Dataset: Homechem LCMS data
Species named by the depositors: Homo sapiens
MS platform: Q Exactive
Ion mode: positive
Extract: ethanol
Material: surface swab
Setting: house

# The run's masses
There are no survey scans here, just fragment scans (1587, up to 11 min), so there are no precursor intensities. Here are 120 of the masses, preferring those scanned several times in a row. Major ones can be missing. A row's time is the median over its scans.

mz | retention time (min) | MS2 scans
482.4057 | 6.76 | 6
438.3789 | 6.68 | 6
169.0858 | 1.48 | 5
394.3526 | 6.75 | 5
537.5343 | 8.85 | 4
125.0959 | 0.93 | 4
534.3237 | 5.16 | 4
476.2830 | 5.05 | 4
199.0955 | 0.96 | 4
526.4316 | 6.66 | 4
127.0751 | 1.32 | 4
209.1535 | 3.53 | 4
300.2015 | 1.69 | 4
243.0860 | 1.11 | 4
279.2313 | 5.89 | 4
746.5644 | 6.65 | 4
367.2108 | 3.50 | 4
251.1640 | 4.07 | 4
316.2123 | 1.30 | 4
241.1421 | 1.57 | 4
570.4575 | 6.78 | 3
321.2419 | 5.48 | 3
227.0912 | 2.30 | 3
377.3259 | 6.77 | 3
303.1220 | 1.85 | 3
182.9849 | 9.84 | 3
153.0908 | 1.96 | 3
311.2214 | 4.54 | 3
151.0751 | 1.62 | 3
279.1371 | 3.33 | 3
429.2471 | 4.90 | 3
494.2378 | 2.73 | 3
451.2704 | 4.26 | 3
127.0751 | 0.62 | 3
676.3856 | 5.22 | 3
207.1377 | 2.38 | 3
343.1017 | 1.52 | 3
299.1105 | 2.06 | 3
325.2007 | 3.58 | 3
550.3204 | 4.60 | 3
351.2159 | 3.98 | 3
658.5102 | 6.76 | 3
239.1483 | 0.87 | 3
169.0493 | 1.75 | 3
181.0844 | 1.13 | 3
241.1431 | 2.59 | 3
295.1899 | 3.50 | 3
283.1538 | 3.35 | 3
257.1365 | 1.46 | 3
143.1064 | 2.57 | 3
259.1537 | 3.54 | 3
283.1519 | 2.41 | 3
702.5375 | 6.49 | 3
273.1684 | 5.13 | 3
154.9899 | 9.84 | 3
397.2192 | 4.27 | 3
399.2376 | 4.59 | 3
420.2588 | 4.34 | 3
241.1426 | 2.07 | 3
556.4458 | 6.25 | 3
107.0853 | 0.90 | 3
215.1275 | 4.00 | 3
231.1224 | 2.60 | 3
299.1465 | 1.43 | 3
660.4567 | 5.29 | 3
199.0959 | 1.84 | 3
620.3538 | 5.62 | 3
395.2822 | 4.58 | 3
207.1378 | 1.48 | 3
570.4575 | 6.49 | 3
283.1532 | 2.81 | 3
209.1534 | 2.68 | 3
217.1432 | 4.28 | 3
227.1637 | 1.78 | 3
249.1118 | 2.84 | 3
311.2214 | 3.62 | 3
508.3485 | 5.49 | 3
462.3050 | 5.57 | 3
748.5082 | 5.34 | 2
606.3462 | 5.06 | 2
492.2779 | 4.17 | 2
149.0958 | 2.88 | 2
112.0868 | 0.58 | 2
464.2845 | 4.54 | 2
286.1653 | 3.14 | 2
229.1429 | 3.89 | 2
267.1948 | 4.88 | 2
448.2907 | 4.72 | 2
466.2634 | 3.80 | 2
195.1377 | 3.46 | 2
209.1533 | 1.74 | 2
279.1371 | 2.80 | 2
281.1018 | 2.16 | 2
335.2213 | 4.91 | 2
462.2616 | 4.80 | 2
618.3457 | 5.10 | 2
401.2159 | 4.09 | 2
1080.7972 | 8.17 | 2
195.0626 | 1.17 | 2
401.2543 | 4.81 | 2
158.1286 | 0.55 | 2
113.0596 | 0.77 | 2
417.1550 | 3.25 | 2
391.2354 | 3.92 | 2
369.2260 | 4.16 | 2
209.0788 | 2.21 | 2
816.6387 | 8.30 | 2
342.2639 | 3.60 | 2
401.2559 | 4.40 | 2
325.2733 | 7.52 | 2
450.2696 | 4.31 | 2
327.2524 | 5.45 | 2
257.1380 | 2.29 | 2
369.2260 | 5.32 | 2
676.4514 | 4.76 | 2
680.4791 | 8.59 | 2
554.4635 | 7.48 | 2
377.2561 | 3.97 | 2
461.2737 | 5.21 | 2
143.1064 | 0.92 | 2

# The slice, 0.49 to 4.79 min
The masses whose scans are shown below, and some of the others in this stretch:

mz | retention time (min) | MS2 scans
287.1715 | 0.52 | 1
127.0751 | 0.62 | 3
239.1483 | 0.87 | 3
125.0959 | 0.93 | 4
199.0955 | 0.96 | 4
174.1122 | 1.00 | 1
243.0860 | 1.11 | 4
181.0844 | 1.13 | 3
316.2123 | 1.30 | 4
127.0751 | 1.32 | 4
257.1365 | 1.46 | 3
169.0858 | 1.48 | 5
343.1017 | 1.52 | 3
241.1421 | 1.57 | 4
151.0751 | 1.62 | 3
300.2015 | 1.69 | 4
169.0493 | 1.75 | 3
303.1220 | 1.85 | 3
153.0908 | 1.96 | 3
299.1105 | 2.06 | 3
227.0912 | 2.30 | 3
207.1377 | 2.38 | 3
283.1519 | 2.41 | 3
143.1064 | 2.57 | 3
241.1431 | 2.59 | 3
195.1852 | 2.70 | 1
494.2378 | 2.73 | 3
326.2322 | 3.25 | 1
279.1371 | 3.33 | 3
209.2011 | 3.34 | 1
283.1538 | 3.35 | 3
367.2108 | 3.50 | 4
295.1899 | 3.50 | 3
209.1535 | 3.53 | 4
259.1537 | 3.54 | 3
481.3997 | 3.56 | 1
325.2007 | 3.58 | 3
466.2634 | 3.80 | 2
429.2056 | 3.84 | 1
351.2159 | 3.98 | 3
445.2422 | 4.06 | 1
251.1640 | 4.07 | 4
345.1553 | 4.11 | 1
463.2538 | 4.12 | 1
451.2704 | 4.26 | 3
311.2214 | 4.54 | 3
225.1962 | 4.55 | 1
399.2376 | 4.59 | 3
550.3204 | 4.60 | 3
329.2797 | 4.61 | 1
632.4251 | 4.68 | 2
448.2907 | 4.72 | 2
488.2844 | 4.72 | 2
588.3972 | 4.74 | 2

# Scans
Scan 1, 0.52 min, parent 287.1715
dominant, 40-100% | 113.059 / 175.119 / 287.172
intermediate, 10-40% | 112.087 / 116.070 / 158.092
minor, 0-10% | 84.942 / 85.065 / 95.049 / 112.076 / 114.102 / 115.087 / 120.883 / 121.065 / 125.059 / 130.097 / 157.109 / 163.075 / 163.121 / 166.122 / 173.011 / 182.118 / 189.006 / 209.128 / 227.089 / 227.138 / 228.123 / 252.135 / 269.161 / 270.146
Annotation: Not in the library, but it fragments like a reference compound (CCCC=CC(=O)NC(CCCNC(=N)N)C(=O)O) offset by +15.9949 = +O. Formula C12H22N4O4, [M+H]+. Likely change: an extra oxygen (hydroxylated or oxidized form). Treat the relationship as a lead only.
Fragment ions:
- 85.065 = C5H9O+
- 95.049 = C6H7O+
- 112.087 = C5H10N3+
- 113.059 = C6H9O2+
- 114.102 = C5H12N3+
- 115.087 = C5H11N2O+
- 116.070 = C5H10NO2+
- 130.097 = C5H12N3O+
- 157.109 = C6H13N4O+
- 158.092 = C6H12N3O2+
- 166.122 = C10H16NO+
- 175.119 = C6H15N4O2+
- 182.118 = C10H16NO2+
- 209.128 = C11H17N2O2+
- 227.138 = C11H19N2O3+
- 228.123 = C11H18NO4+
- 269.161 = C12H21N4O3+
- 287.172 = C12H23N4O4+ (precursor)

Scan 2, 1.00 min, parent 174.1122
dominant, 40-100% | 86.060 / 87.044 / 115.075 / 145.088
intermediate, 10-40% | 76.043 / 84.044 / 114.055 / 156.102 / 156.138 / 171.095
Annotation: The ion is C8H16NO3+. Estimated probability 0.99.
Fragment ions:
- 84.044 = C4H6NO+
- 86.060 = C4H8NO+
- 87.044 = C4H7O2+
- 114.055 = C5H8NO2+
- 115.075 = C6H11O2+
- 156.102 = C8H14NO2+

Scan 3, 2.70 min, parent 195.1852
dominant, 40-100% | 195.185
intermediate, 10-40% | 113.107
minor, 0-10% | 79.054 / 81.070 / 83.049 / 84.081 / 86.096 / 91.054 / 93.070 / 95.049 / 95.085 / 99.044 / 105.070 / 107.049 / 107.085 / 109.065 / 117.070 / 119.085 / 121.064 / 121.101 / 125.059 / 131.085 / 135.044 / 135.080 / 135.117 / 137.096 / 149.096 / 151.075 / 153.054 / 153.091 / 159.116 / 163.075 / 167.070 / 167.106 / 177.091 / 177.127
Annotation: Best ion formula, uncertain: C12H23N2+.

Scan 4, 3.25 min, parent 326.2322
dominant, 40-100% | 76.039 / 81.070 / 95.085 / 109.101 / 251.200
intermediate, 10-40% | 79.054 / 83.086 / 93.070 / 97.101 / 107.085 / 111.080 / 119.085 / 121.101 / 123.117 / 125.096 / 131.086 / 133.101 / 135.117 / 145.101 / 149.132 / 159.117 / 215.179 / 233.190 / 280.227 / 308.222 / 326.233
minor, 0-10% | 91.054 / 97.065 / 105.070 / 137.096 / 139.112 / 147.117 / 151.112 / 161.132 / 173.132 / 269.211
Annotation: The ion is C18H32NO4+. Estimated probability 0.99. Likely class: Carboxylic acids and derivatives.
Fragment ions:
- 76.039 = C2H6NO2+
- 79.054 = C6H7+
- 81.070 = C6H9+
- 83.086 = C6H11+
- 91.054 = C7H7+
- 93.070 = C7H9+
- 95.085 = C7H11+
- 97.065 = C6H9O+
- 97.101 = C7H13+
- 105.070 = C8H9+
- 107.085 = C8H11+
- 109.101 = C8H13+
- 111.080 = C7H11O+
- 119.085 = C9H11+
- 121.101 = C9H13+
- 123.117 = C9H15+
- 131.086 = C10H11+
- 133.101 = C10H13+
- 135.117 = C10H15+
- 137.096 = C9H13O+
- 139.112 = C9H15O+
- 145.101 = C11H13+
- 147.117 = C11H15+
- 149.132 = C11H17+
- 151.112 = C10H15O+
- 159.117 = C12H15+
- 161.132 = C12H17+
- 173.132 = C13H17+
- 215.179 = C16H23+
- 233.190 = C16H25O+
- 251.200 = C16H27O2+
- 269.211 = C16H29O3+
- 280.227 = C17H30NO2+
- 308.222 = C18H30NO3+
- 326.233 = C18H32NO4+ (precursor)

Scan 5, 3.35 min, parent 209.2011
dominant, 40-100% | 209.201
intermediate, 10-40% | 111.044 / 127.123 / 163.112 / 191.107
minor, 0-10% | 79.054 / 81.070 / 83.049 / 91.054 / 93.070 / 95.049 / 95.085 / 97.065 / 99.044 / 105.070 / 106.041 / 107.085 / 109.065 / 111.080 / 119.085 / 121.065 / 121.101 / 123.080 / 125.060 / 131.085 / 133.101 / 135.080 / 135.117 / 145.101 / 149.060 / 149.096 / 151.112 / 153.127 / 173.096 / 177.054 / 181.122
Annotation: Best ion formula, uncertain: C13H25N2+. This spectrum alone may not be enough to confirm it.

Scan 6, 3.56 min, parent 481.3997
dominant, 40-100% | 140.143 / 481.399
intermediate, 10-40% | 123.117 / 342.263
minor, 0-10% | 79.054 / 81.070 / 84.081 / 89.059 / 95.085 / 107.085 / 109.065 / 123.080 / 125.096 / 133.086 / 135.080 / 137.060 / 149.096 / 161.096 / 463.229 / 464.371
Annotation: C28H53N2O4+; most likely C28H52N2O4 as [M+H]+. No structure assigned. Estimated probability 0.98. Likely class: Fatty Acyls.
Ranked candidates for C28H52N2O4 [M+H]+:
- Bis(2,2,6,6-tetramethyl-4-piperidyl)sebacate, CC1(C)CC(OC(=O)CCCCCCCCC(=O)OC2CC(C)(C)NC(C)(C)C2)CC(C)(C)N1: 0.16
- CC1(C)CC(OC(=O)C(CCCCCCCC(=O)O)C2CC(C)(C)NC(C)(C)C2)CC(C)(C)N1: 0.04
- bis(2,2,4,6-tetramethylpiperidin-4-yl) decanedioate, CC1CC(C)(OC(=O)CCCCCCCCC(=O)OC2(C)CC(C)NC(C)(C)C2)CC(C)(C)N1: 0.03
- bis(2,2,6,6-tetramethylpiperidin-3-yl) decanedioate, CC1(C)CCC(OC(=O)CCCCCCCCC(=O)OC2CCC(C)(C)NC2(C)C)C(C)(C)N1: 0.03
- not listed: 0.74
Fragment ions:
- 81.070 = C6H9+
- 84.081 = C5H10N+
- 95.085 = C7H11+
- 123.117 = C9H15+
- 137.060 = C8H9O2+
- 140.143 = C9H18N+
- 342.263 = C19H36NO4+
- 481.399 = C28H53N2O4+ (precursor)

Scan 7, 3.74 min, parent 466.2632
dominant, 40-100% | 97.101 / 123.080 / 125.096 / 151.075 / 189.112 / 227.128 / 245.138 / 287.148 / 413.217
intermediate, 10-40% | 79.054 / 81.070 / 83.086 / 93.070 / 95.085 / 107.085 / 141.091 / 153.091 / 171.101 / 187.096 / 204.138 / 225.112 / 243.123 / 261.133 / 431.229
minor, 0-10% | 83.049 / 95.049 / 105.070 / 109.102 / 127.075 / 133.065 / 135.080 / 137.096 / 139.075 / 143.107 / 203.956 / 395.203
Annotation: The ion is C21H40NO10+. Estimated probability 1.00.
Fragment ions:
- 79.054 = C6H7+
- 81.070 = C6H9+
- 83.049 = C5H7O+
- 83.086 = C6H11+
- 93.070 = C7H9+
- 95.049 = C6H7O+
- 95.085 = C7H11+
- 97.101 = C7H13+
- 105.070 = C8H9+
- 107.085 = C8H11+
- 109.102 = C8H13+
- 123.080 = C8H11O+
- 127.075 = C7H11O2+
- 133.065 = C9H9O+
- 137.096 = C9H13O+
- 139.075 = C8H11O2+
- 141.091 = C8H13O2+
- 143.107 = C8H15O2+
- 151.075 = C9H11O2+
- 153.091 = C9H13O2+
- 171.101 = C9H15O3+
- 187.096 = C9H15O4+
- 189.112 = C9H17O4+
- 204.138 = C13H18NO+
- 225.112 = C12H17O4+
- 227.128 = C12H19O4+
- 243.123 = C12H19O5+
- 245.138 = C12H21O5+
- 261.133 = C12H21O6+
- 287.148 = C14H23O6+
- 413.217 = C21H33O8+
- 431.229 = C21H35O9+

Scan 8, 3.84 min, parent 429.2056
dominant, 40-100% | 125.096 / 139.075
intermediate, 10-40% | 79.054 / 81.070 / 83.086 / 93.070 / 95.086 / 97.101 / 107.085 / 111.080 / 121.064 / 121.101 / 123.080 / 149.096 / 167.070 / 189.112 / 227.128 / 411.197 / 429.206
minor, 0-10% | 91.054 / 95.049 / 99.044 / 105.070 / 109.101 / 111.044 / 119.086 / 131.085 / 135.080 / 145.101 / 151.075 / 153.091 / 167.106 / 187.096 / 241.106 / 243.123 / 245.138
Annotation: Formula only (level 4): ion C28H29O4+; adduct uncertain.
Fragment ions:
- 79.054 = C6H7+
- 81.070 = C6H9+
- 83.086 = C6H11+
- 91.054 = C7H7+
- 93.070 = C7H9+
- 95.049 = C6H7O+
- 95.086 = C7H11+
- 97.101 = C7H13+
- 99.044 = C5H7O2+
- 105.070 = C8H9+
- 107.085 = C8H11+
- 109.101 = C8H13+
- 111.044 = C6H7O2+
- 111.080 = C7H11O+
- 119.086 = C9H11+
- 121.064 = C8H9O+
- 121.101 = C9H13+
- 123.080 = C8H11O+
- 131.085 = C10H11+
- 139.075 = C8H11O2+
- 145.101 = C11H13+
- 149.096 = C10H13O+
- 151.075 = C9H11O2+
- 153.091 = C9H13O2+
- 167.070 = C9H11O3+
- 167.106 = C10H15O2+
- 187.096 = C9H15O4+
- 189.112 = C9H17O4+
- 227.128 = C12H19O4+
- 429.206 = C28H29O4+ (precursor)

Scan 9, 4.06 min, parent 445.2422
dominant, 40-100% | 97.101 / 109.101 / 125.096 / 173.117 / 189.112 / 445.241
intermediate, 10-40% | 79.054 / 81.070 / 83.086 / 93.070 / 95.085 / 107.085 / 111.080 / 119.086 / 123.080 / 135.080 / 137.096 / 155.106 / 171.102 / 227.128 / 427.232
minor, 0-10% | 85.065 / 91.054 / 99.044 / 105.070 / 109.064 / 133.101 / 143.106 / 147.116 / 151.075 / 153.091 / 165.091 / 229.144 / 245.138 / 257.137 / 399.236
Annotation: Best ion formula, uncertain: C22H37O9+. Estimated probability 0.88.
Fragment ions:
- 79.054 = C6H7+
- 81.070 = C6H9+
- 83.086 = C6H11+
- 85.065 = C5H9O+
- 91.054 = C7H7+
- 93.070 = C7H9+
- 95.085 = C7H11+
- 97.101 = C7H13+
- 99.044 = C5H7O2+
- 105.070 = C8H9+
- 107.085 = C8H11+
- 109.064 = C7H9O+
- 109.101 = C8H13+
- 111.080 = C7H11O+
- 119.086 = C9H11+
- 123.080 = C8H11O+
- 133.101 = C10H13+
- 137.096 = C9H13O+
- 143.106 = C8H15O2+
- 147.116 = C11H15+
- 151.075 = C9H11O2+
- 153.091 = C9H13O2+
- 155.106 = C9H15O2+
- 165.091 = C10H13O2+
- 171.102 = C9H15O3+
- 173.117 = C9H17O3+
- 189.112 = C9H17O4+
- 227.128 = C12H19O4+
- 229.144 = C12H21O4+
- 245.138 = C12H21O5+
- 257.137 = C13H21O5+
- 399.236 = C21H35O7+
- 427.232 = C22H35O8+
- 445.241 = C22H37O9+ (precursor)

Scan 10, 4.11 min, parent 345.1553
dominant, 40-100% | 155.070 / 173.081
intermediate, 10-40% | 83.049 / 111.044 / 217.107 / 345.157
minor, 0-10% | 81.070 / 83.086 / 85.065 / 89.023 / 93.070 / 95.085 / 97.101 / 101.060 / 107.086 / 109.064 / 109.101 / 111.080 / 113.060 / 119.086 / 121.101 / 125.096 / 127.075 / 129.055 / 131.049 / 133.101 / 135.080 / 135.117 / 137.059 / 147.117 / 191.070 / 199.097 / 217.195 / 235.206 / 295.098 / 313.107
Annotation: The ion is C16H25O8+. Estimated probability 0.99.
Fragment ions:
- 81.070 = C6H9+
- 83.049 = C5H7O+
- 83.086 = C6H11+
- 95.085 = C7H11+
- 101.060 = C5H9O2+
- 111.044 = C6H7O2+
- 113.060 = C6H9O2+
- 127.075 = C7H11O2+
- 129.055 = C6H9O3+
- 155.070 = C8H11O3+
- 173.081 = C8H13O4+
- 217.107 = C10H17O5+
- 345.157 = C16H25O8+ (precursor)

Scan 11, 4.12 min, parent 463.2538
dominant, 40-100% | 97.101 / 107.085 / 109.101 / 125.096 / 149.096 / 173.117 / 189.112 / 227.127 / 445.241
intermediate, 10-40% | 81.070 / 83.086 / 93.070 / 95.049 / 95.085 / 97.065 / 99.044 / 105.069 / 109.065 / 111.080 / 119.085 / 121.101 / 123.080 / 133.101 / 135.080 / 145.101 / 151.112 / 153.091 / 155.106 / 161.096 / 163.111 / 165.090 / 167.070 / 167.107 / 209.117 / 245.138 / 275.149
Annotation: Best ion formula, uncertain: C22H39O10+. This ion alone may not settle the call. Estimated probability 0.81.
Fragment ions:
- 81.070 = C6H9+
- 83.086 = C6H11+
- 93.070 = C7H9+
- 95.049 = C6H7O+
- 95.085 = C7H11+
- 97.065 = C6H9O+
- 97.101 = C7H13+
- 99.044 = C5H7O2+
- 105.069 = C8H9+
- 107.085 = C8H11+
- 109.065 = C7H9O+
- 109.101 = C8H13+
- 111.080 = C7H11O+
- 119.085 = C9H11+
- 121.101 = C9H13+
- 123.080 = C8H11O+
- 133.101 = C10H13+
- 145.101 = C11H13+
- 149.096 = C10H13O+
- 151.112 = C10H15O+
- 153.091 = C9H13O2+
- 155.106 = C9H15O2+
- 161.096 = C11H13O+
- 163.111 = C11H15O+
- 165.090 = C10H13O2+
- 167.070 = C9H11O3+
- 167.107 = C10H15O2+
- 173.117 = C9H17O3+
- 189.112 = C9H17O4+
- 209.117 = C12H17O3+
- 227.127 = C12H19O4+
- 245.138 = C12H21O5+
- 275.149 = C13H23O6+
- 445.241 = C22H37O9+

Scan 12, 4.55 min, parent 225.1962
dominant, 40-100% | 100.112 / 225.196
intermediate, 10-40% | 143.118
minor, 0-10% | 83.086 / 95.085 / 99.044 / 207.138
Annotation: C13H24N2O, seen as [M+H]+; assigned to Dicyclohexylurea, O=C(NC1CCCCC1)NC1CCCCC1. Estimated probability 0.97.
Ranked candidates for C13H24N2O [M+H]+:
- Dicyclohexylurea, O=C(NC1CCCCC1)NC1CCCCC1: 0.97
- not listed: 0.03
Fragment ions:
- 83.086 = C6H11+ from *C1CCCCC1
- 100.112 = C6H14N+ from *NC1CCCCC1
- 143.118 = C7H15N2O+ from *NC(=O)NC1CCCCC1
- 225.196 = C13H25N2O+ (precursor)

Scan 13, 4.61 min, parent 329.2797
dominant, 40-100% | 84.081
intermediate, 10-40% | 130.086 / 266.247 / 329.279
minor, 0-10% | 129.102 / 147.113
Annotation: Neutral formula C18H36N2O3 ([M+H]+); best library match Lauroyl Lysine, SMILES CCCCCCCCCCCC(=O)NCCCCC(N)C(=O)O. Chain, branch and double-bond positions are not determined.
Fragment ions:
- 84.081 = C5H10N+
- 129.102 = C6H13N2O+
- 130.086 = C6H12NO2+
- 147.113 = C6H15N2O2+
- 266.247 = C17H32NO+
- 329.279 = C18H37N2O3+ (precursor)

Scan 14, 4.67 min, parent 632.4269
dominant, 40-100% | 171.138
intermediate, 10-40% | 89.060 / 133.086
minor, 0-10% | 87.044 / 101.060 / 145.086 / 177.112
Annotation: Small ions: 171.138 C10H19O2+, 133.086 C6H13O3+, 89.060 C4H9O2+. Candidate ion formulas, none certain: C33H63NO8P+ 0.76; C35H58N3O7+ 0.12. Top candidate: [M+H]+ of C33H62NO8P.

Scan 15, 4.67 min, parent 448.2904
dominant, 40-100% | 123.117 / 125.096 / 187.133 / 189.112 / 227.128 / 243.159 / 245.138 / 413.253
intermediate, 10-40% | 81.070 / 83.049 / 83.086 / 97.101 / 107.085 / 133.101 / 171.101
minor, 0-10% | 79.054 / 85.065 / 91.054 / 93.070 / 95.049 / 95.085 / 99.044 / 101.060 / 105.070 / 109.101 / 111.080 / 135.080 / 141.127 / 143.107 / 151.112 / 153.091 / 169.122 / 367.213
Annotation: Best ion formula, uncertain: C22H42NO8+.
Fragment ions:
- 81.070 = C6H9+
- 83.049 = C5H7O+
- 83.086 = C6H11+
- 93.070 = C7H9+
- 97.101 = C7H13+
- 107.085 = C8H11+
- 109.101 = C8H13+
- 111.080 = C7H11O+
- 123.117 = C9H15+
- 133.101 = C10H13+
- 143.107 = C8H15O2+
- 151.112 = C10H15O+
- 153.091 = C9H13O2+
- 169.122 = C10H17O2+
- 171.101 = C9H15O3+
- 187.133 = C10H19O3+
- 189.112 = C9H17O4+
- 227.128 = C12H19O4+
- 243.159 = C13H23O4+
- 245.138 = C12H21O5+
- 413.253 = C22H37O7+

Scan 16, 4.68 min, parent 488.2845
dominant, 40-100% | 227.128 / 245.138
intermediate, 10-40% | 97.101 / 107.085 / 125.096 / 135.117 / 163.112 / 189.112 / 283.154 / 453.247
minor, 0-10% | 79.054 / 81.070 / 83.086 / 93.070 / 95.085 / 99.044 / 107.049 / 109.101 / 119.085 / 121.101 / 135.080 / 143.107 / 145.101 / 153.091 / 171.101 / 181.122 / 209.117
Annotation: Precursor loses H2O + NH3 to 453.247. Candidate ion formulas, none certain: C24H42NO9+ 0.81. Top candidate: [M+NH4]+ of C24H38O9. Under C24H42NO9+: assigned ions: 453.247 C24H37O8+, 283.154 C15H23O5+, 245.138 C12H21O5+, 227.128 C12H19O4+, 189.112 C9H17O4+, 181.122 C11H17O2+, 171.101 C9H15O3+, 163.112 C11H15O+, 145.101 C11H13+, 135.117 C10H15+, 121.101 C9H13+, 107.085 C8H11+, 97.101 C7H13+, 95.085 C7H11+, 93.070 C7H9+, 83.086 C6H11+, 81.070 C6H9+.

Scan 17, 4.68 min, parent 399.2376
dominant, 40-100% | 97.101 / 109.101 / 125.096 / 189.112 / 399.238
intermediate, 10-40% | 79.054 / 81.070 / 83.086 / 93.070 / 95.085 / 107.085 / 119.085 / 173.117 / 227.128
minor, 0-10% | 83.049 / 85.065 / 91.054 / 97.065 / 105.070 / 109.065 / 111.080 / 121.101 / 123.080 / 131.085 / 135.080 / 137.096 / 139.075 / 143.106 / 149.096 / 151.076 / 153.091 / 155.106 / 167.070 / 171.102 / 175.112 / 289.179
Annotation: C21H35O7+; most likely C21H34O7 as [M+H]+. No structure assigned. Estimated probability 0.73.
Fragment ions:
- 79.054 = C6H7+
- 81.070 = C6H9+
- 83.086 = C6H11+
- 85.065 = C5H9O+
- 91.054 = C7H7+
- 93.070 = C7H9+
- 95.085 = C7H11+
- 97.101 = C7H13+
- 107.085 = C8H11+
- 109.101 = C8H13+
- 111.080 = C7H11O+
- 119.085 = C9H11+
- 121.101 = C9H13+
- 137.096 = C9H13O+
- 151.076 = C9H11O2+
- 153.091 = C9H13O2+
- 155.106 = C9H15O2+
- 171.102 = C9H15O3+
- 173.117 = C9H17O3+
- 189.112 = C9H17O4+
- 227.128 = C12H19O4+
- 399.238 = C21H35O7+ (precursor)

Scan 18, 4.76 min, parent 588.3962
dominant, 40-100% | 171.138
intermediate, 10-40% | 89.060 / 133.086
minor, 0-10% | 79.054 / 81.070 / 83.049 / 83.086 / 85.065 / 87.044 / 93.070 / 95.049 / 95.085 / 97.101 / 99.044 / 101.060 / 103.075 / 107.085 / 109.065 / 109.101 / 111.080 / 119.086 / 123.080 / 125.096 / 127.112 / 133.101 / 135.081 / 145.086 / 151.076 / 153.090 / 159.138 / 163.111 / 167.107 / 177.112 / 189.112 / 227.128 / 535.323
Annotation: [M+NH4]+ of C27H54O12; a weak lead is CCCCCCCC(=O)OCCOCCOCCOCCOCC(O)COCCOCCOCCOCCO or something close to it. Estimated probability 0.51. Likely class: Glycerolipids.
Ranked candidates for C27H54O12 [M+NH4]+:
- CCCCCCCC(=O)OCCOCCOCCOCCOCC(O)COCCOCCOCCOCCO: 0.30
- CCCCCCCC(=O)OCCOCC(O)COCCOCCOCCOCCOCCOCCOCCO (in silico): 0.03
- not listed: 0.67
Fragment ions:
- 81.070 = C6H9+
- 87.044 = C4H7O2+
- 89.060 = C4H9O2+
- 133.086 = C6H13O3+
- 159.138 = C9H19O2+
- 171.138 = C10H19O2+
- 189.112 = C9H17O4+

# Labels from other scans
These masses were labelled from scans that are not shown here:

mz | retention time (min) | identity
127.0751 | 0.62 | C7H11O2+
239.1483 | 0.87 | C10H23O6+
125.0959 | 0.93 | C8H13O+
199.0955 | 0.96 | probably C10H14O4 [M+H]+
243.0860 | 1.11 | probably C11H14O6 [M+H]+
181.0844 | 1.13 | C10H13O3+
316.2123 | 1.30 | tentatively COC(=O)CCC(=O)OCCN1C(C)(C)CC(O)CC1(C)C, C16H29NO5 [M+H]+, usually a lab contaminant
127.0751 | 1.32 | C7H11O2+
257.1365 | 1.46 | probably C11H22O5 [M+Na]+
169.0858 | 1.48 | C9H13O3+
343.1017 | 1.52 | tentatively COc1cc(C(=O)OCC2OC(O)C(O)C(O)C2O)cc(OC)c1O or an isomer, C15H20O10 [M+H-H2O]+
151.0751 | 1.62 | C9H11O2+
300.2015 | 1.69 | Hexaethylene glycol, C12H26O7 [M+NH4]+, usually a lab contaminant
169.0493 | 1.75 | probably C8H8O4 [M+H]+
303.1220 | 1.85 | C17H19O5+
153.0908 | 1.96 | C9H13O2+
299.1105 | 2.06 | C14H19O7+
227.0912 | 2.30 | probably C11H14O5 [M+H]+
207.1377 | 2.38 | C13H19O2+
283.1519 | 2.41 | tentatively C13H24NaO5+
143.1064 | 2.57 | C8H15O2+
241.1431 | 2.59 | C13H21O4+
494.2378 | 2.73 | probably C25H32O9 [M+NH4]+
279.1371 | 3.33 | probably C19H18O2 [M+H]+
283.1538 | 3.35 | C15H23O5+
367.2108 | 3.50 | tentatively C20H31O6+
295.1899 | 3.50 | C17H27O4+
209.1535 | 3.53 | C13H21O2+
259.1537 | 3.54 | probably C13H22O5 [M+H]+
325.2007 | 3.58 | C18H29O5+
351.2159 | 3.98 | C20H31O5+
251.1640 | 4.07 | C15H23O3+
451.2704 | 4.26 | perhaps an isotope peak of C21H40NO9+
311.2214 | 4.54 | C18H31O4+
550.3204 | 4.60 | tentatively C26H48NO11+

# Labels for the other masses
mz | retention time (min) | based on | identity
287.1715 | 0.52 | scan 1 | probably C12H22N4O4 [M+H]+
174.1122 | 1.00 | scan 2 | C8H16NO3+
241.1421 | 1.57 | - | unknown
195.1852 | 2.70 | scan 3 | tentatively C12H23N2+
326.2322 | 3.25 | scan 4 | C18H32NO4+
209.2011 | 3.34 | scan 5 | tentatively C13H25N2+
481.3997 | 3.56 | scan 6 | probably C28H52N2O4 [M+H]+
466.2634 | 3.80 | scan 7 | C21H40NO10+
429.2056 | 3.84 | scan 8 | C28H29O4+
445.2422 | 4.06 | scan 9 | tentatively C22H37O9+
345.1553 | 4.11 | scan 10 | C16H25O8+
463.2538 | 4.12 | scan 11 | tentatively C22H39O10+
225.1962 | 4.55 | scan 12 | Dicyclohexylurea, C13H24N2O [M+H]+, usually a lab contaminant
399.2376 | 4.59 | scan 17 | probably C21H34O7 [M+H]+
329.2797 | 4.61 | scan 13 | putatively Lauroyl Lysine or an isomer, C18H36N2O3 [M+H]+
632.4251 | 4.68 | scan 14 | unknown
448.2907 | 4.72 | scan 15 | tentatively C22H42NO8+
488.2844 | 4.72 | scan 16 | unknown
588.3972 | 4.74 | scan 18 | tentatively CCCCCCCC(=O)OCCOCCOCCOCCOCC(O)COCCOCCOCCOCCO or an isomer, C27H54O12 [M+NH4]+, usually a lab contaminant